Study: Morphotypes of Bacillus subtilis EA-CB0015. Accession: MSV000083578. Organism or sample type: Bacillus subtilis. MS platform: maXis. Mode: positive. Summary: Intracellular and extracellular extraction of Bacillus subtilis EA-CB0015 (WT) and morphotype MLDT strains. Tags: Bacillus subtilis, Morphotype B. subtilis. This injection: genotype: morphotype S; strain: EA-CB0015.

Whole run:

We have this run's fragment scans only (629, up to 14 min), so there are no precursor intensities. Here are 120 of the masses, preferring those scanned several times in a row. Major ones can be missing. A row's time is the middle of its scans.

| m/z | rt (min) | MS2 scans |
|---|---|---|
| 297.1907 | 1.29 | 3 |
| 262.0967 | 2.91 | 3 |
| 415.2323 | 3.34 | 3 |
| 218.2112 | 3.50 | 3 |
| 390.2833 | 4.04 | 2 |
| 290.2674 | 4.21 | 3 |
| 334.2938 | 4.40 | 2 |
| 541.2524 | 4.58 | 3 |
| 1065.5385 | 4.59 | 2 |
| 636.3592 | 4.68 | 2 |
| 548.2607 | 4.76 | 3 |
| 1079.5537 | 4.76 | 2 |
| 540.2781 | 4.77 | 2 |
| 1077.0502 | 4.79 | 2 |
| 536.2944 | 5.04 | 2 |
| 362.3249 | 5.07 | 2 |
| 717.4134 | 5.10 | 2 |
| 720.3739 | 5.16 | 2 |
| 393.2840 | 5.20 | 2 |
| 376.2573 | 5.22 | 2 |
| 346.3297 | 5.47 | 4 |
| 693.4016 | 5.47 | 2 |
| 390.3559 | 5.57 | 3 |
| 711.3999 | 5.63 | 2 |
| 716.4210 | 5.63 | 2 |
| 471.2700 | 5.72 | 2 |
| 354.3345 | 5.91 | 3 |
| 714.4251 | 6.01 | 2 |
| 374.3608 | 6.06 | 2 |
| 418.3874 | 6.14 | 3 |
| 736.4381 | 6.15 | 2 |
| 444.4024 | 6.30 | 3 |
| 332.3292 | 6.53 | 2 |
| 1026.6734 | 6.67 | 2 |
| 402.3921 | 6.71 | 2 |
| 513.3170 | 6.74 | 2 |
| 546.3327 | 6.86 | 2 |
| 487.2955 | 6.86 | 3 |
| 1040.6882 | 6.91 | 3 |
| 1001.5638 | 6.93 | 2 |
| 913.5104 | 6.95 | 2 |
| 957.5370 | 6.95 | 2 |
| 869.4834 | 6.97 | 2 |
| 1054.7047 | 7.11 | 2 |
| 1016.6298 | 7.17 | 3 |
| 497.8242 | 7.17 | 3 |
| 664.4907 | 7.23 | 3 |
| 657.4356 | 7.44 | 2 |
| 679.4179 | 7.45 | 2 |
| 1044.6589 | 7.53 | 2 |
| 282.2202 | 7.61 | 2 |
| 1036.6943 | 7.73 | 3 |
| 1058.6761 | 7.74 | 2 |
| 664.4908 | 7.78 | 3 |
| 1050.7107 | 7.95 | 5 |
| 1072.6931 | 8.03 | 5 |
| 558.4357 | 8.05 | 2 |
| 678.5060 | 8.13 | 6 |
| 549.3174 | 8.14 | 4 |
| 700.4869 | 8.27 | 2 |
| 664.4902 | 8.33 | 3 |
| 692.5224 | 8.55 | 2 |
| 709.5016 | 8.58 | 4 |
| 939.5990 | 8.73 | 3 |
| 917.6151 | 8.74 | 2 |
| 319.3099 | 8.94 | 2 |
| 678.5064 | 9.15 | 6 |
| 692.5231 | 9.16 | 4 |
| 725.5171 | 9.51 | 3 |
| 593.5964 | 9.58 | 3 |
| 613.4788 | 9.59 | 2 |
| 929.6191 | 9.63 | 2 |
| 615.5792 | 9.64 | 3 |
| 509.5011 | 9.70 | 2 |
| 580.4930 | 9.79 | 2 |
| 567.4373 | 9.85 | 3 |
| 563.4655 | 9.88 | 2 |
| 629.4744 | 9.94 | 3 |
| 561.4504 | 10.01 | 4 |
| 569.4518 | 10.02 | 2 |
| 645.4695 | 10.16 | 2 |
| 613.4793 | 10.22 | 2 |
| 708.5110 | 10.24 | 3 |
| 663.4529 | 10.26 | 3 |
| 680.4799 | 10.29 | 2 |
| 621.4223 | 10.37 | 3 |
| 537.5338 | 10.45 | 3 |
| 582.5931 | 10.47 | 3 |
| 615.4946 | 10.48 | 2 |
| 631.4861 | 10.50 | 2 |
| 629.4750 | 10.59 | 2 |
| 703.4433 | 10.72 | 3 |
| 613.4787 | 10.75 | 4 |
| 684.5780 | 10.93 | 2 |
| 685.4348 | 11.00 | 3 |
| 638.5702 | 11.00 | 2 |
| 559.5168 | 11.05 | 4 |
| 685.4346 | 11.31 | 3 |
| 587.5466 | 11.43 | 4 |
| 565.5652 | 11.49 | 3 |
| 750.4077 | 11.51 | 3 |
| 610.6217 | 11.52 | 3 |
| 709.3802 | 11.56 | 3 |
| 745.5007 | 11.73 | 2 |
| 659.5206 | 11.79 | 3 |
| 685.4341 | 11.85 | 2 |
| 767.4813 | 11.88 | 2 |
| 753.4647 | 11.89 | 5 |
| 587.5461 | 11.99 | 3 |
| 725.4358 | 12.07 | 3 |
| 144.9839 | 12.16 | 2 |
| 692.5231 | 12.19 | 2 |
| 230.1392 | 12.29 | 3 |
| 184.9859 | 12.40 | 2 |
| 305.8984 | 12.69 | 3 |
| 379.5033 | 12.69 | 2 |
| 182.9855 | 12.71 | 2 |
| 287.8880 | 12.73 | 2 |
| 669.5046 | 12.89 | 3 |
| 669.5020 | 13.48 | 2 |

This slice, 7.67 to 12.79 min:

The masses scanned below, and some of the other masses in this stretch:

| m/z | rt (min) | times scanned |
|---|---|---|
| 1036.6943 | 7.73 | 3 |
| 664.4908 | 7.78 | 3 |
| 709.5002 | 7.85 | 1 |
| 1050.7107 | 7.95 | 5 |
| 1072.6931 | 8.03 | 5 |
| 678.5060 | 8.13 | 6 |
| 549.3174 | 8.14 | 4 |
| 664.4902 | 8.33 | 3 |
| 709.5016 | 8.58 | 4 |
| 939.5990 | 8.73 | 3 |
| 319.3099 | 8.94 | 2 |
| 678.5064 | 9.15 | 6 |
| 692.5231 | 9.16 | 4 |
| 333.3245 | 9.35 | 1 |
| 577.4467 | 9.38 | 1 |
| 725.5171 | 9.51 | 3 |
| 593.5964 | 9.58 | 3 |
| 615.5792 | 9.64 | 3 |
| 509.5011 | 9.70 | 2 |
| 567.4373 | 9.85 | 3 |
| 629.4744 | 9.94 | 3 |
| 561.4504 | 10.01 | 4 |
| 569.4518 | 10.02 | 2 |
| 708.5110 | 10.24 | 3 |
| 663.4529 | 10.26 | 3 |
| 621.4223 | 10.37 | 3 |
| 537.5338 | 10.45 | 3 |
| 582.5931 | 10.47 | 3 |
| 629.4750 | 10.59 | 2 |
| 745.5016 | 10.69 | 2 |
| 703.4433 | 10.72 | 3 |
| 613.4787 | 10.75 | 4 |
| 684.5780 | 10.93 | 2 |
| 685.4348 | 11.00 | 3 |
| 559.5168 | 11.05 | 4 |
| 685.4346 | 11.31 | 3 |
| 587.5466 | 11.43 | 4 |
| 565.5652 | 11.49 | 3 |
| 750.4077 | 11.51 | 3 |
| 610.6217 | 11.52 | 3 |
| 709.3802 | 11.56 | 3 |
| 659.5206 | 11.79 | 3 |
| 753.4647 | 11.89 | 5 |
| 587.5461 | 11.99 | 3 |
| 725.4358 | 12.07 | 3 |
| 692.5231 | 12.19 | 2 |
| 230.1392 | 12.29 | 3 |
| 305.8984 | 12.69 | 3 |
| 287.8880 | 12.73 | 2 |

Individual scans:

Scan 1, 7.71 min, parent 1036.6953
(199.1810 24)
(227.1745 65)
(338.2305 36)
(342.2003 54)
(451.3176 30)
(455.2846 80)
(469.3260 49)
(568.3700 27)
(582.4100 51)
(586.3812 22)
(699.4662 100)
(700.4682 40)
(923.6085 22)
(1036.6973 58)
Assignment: C53H94N7O13+; most likely C53H93N7O13 as [M+H]+. No structure assigned.

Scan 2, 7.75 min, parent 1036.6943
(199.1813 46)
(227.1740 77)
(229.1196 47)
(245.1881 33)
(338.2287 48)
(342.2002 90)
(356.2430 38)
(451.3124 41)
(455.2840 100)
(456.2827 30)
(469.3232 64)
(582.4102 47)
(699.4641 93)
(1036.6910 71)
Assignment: Peaks explained: 245.1881 C12H25N2O3+, 199.1813 C11H23N2O+. C53H94N7O13+; most likely C53H93N7O13 as [M+H]+. No structure assigned.

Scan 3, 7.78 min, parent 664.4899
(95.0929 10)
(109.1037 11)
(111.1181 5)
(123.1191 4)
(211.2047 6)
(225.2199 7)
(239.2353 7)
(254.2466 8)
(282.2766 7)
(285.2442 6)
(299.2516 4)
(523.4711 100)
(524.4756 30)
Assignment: [M+H]+ of PE 30:0, C35H70NO8P (rule-based lipid annotation).

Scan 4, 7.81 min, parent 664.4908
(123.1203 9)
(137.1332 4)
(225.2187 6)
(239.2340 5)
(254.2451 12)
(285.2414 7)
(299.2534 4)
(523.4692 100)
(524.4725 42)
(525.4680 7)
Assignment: Lipid: PE 30:0 (C35H70NO8P, [M+H]+).

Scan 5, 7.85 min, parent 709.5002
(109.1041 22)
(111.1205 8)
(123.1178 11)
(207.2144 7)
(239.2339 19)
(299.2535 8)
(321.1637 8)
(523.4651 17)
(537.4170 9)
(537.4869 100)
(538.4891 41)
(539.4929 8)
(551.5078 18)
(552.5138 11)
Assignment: Assigned product ions: 551.5078 C35H67O4+, 537.4869 C34H65O4+, 123.1178 C9H15+. C37H74O10P+; most likely C37H73O10P as [M+H]+. No structure assigned.

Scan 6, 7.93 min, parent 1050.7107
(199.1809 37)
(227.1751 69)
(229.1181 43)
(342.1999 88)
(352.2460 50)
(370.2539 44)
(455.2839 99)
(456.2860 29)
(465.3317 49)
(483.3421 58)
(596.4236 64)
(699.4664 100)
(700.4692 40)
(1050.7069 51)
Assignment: Fragments: 229.1181 C10H17N2O4+, 227.1751 C12H23N2O2+. C54H96N7O13+; most likely C54H95N7O13 as [M+H]+. No structure assigned.

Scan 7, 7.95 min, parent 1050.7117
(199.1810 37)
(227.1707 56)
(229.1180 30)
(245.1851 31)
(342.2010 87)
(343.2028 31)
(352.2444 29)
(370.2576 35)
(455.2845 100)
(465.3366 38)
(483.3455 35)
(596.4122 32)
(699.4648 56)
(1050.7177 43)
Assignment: C54H96N7O13+; most likely C54H95N7O13 as [M+H]+. No structure assigned.

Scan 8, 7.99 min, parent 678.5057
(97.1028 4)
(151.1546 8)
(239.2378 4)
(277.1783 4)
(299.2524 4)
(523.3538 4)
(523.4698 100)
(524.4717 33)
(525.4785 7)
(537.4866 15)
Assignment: C36H73NO8P+; most likely C36H72NO8P as [M+H]+. No structure assigned. Class: Glycerophospholipids.
Ranked candidates for C36H72NO8P [M+H]+:
  CCCCCCCCCCCCCCC(=O)OCC(COP(=O)(O)OCCNC)OC(=O)CCCCCCCCCCCCCC, p=0.09
  CCCCCCCCCCCCCCC(=O)OCC(COP(=O)(O)OCCCN)OC(=O)CCCCCCCCCCCCCC, p=0.04
  other, p=0.87

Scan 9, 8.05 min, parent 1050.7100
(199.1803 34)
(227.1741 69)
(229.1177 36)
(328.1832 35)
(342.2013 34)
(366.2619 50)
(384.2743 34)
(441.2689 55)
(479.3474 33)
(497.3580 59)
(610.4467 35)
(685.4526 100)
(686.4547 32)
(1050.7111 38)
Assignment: Surfactin D, CC(C)CCCCCCCCCCC1CC(=O)NC(CCC(=O)O)C(=O)NC(CC(C)C)C(=O)NC(CC(C)C)C(=O)NC(C(C)C)C(=O)NC(CC(=O)O)C(=O)NC(CC(C)C)C(=O)NC(CC(C)C)C(=O)O1 or a close isomer (C54H95N7O13, [M+H]+).
Ranked candidates for C54H95N7O13 [M+H]+:
  Surfactin D, CC(C)CCCCCCCCCCC1CC(=O)NC(CCC(=O)O)C(=O)NC(CC(C)C)C(=O)NC(CC(C)C)C(=O)NC(C(C)C)C(=O)NC(CC(=O)O)C(=O)NC(CC(C)C)C(=O)NC(CC(C)C)C(=O)O1, p=0.05
  CCCCCCCCCCCCCC1CC(=O)NC(CCC(=O)O)C(=O)NC(CC(C)C)C(=O)NC(CC(C)C)C(=O)NC(C(C)C)C(=O)NC(CC(=O)O)C(=O)NC(CC(C)C)C(=O)NC(CC(C)C)C(=O)O1 (in silico), p=0.04
  CCCC1NC(=O)C(CCC(=O)O)NC(=O)CC(CCCCCCCCCCCC(C)C)OC(=O)C(C(C)C)NC(=O)C(CC(C)C)NC(=O)C(CC(=O)O)NC(=O)C(CC(C)C)NC(=O)C(CC(C)C)NC1=O, p=0.04
  other, p=0.87

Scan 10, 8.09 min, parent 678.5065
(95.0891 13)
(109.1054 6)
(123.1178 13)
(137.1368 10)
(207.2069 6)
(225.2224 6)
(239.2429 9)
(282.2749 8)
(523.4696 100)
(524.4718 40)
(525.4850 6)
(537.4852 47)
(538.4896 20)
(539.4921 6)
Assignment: phosphatidylethanolamine; PE 31:0; C36H72NO8P; [M+H]+.

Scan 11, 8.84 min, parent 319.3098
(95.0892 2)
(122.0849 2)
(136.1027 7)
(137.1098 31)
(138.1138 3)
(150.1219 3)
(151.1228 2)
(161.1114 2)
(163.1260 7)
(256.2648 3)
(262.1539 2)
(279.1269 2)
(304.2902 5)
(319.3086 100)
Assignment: Ion formula C21H39N2+; adduct and structure open. A better scan would help confirm this.

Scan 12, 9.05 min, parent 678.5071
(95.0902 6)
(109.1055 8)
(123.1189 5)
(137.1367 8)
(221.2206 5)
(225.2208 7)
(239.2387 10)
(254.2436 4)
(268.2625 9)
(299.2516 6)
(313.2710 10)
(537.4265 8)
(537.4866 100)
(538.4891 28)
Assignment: PE 31:0, C36H72NO8P, [M+H]+; phosphatidylethanolamine by its class-specific fragments.

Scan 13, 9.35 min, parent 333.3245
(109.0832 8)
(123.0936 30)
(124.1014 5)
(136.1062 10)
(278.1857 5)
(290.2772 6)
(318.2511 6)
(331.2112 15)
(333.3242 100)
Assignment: Ion formula C22H41N2+; adduct and structure open. A better scan would help confirm this.

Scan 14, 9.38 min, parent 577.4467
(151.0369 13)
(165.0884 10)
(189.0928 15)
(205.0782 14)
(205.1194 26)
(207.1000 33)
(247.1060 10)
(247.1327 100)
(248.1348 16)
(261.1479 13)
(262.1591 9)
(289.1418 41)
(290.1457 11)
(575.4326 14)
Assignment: Best ion formula, uncertain: C35H61O6+.

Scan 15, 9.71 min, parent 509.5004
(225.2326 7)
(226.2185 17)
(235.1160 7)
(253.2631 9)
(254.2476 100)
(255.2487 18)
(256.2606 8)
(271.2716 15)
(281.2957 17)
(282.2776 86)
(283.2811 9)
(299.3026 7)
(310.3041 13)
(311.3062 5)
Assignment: Fragment formulas: 282.2776 C18H36NO+, 254.2476 C16H32NO+. C32H65N2O2+; most likely C32H64N2O2 as [M+H]+. No structure assigned. Class: Fatty Acyls.
Ranked candidates for C32H64N2O2 [M+H]+:
  N-[2-(tetradecanoylamino)ethyl]hexadecanamide, CCCCCCCCCCCCCCCC(=O)NCCNC(=O)CCCCCCCCCCCCC, p=0.50
  other, p=0.50

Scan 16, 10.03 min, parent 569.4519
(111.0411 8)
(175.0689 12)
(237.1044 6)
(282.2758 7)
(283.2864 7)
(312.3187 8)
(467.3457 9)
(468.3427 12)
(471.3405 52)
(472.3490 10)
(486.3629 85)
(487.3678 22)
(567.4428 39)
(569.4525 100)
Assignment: Candidate ion formulas, none certain: C32H61N2O6+, score 0.13. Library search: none.

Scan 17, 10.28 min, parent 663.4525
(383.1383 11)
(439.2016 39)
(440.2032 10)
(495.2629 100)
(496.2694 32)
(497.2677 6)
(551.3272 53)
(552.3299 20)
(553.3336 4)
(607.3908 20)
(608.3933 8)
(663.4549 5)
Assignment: [M+H]+ of Tris(2,4-di-tert-butylphenyl)phosphate (C42H63O4P); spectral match. C(C)(C)(C)c1ccc(OP(=O)(Oc2ccc(C(C)(C)C)cc2C(C)(C)C)Oc2ccc(C(C)(C)C)cc2C(C)(C)C)c(C(C)(C)C)c1

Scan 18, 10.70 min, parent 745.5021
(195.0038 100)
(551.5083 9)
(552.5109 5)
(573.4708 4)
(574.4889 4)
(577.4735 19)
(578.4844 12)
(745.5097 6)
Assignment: Best ion formula, uncertain: C38H75NaO10P+.

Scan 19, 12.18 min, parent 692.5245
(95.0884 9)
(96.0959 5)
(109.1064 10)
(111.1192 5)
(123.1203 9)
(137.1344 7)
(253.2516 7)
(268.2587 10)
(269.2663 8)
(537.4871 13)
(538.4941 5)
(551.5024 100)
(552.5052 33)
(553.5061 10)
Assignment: [M+H]+ of PE 32:0, C37H74NO8P (rule-based lipid annotation).

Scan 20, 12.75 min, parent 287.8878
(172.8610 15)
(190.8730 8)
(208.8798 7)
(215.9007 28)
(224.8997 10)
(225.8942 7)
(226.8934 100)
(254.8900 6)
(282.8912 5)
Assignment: Likely inorganic or metal-containing ion.

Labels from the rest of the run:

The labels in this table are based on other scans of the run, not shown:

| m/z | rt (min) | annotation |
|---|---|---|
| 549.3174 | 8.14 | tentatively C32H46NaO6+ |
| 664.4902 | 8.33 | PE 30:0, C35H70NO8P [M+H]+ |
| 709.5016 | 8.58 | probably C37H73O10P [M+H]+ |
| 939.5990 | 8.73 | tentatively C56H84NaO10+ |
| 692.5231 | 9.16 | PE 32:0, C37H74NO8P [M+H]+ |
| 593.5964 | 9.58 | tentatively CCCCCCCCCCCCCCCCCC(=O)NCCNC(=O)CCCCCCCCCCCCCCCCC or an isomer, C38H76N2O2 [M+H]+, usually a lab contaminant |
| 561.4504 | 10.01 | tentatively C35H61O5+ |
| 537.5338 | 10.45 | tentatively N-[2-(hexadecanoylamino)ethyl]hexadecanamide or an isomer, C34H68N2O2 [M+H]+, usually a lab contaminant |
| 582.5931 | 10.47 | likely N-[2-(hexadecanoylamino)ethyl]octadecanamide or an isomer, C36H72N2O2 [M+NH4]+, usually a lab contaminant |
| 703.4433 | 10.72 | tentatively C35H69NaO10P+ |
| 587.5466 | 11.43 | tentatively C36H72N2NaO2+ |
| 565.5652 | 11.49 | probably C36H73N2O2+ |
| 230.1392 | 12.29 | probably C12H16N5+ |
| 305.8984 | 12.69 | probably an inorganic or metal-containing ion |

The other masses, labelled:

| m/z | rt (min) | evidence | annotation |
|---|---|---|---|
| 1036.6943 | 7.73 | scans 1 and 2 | probably C53H93N7O13 [M+H]+ |
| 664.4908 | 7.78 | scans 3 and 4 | PE 30:0, C35H70NO8P [M+H]+ |
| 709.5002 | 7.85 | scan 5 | probably C37H73O10P [M+H]+ |
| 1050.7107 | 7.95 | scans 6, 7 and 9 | Surfactin D or an isomer, C54H95N7O13 [M+H]+ |
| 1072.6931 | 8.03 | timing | probably [M+Na]+ of the molecule that gives 1050.7107 (Surfactin D or an isomer) |
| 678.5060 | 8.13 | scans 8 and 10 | PE 31:0, C36H72NO8P [M+H]+ |
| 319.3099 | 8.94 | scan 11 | probably C21H39N2+ |
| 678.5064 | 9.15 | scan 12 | PE 31:0, C36H72NO8P [M+H]+ |
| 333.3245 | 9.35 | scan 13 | probably C22H41N2+ |
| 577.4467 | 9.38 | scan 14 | tentatively C35H61O6+ |
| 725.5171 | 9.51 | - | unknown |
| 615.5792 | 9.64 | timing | probably [M+Na]+ of the molecule that gives 593.5964 (C38H76N2O2), usually a lab contaminant |
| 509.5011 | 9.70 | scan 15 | probably C32H64N2O2 [M+H]+ |
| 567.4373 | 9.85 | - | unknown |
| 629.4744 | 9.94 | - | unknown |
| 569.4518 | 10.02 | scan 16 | unknown |
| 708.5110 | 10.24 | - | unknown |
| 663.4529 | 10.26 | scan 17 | putatively Tris(2,4-di-tert-butylphenyl)phosphate, C42H63O4P [M+H]+, usually a lab contaminant |
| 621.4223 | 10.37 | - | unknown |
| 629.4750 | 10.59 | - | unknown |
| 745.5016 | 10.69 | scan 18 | tentatively C38H75NaO10P+ |
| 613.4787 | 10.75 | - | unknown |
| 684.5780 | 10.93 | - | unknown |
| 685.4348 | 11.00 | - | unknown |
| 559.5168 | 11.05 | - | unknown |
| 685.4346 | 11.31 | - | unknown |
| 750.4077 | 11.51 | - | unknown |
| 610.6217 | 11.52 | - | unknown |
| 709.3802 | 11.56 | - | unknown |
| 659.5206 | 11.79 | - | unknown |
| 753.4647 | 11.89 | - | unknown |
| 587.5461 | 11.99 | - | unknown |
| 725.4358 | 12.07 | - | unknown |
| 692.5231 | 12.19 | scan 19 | PE 32:0, C37H74NO8P [M+H]+ |
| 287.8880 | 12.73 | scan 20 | probably an inorganic or metal-containing ion |

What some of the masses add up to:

- At 7.95 min, 2 masses probably come from one molecule, Surfactin D or an isomer (C54H95N7O13): 1050.7107 [M+H]+ and 1072.6931 [M+Na]+.
- At 9.58 min, 2 masses probably come from one molecule, tentatively CCCCCCCCCCCCCCCCCC(=O)NCCNC(=O)CCCCCCCCCCCCCCCCC or an isomer (C38H76N2O2), usually a lab contaminant: 593.5964 [M+H]+ and 615.5792 [M+Na]+.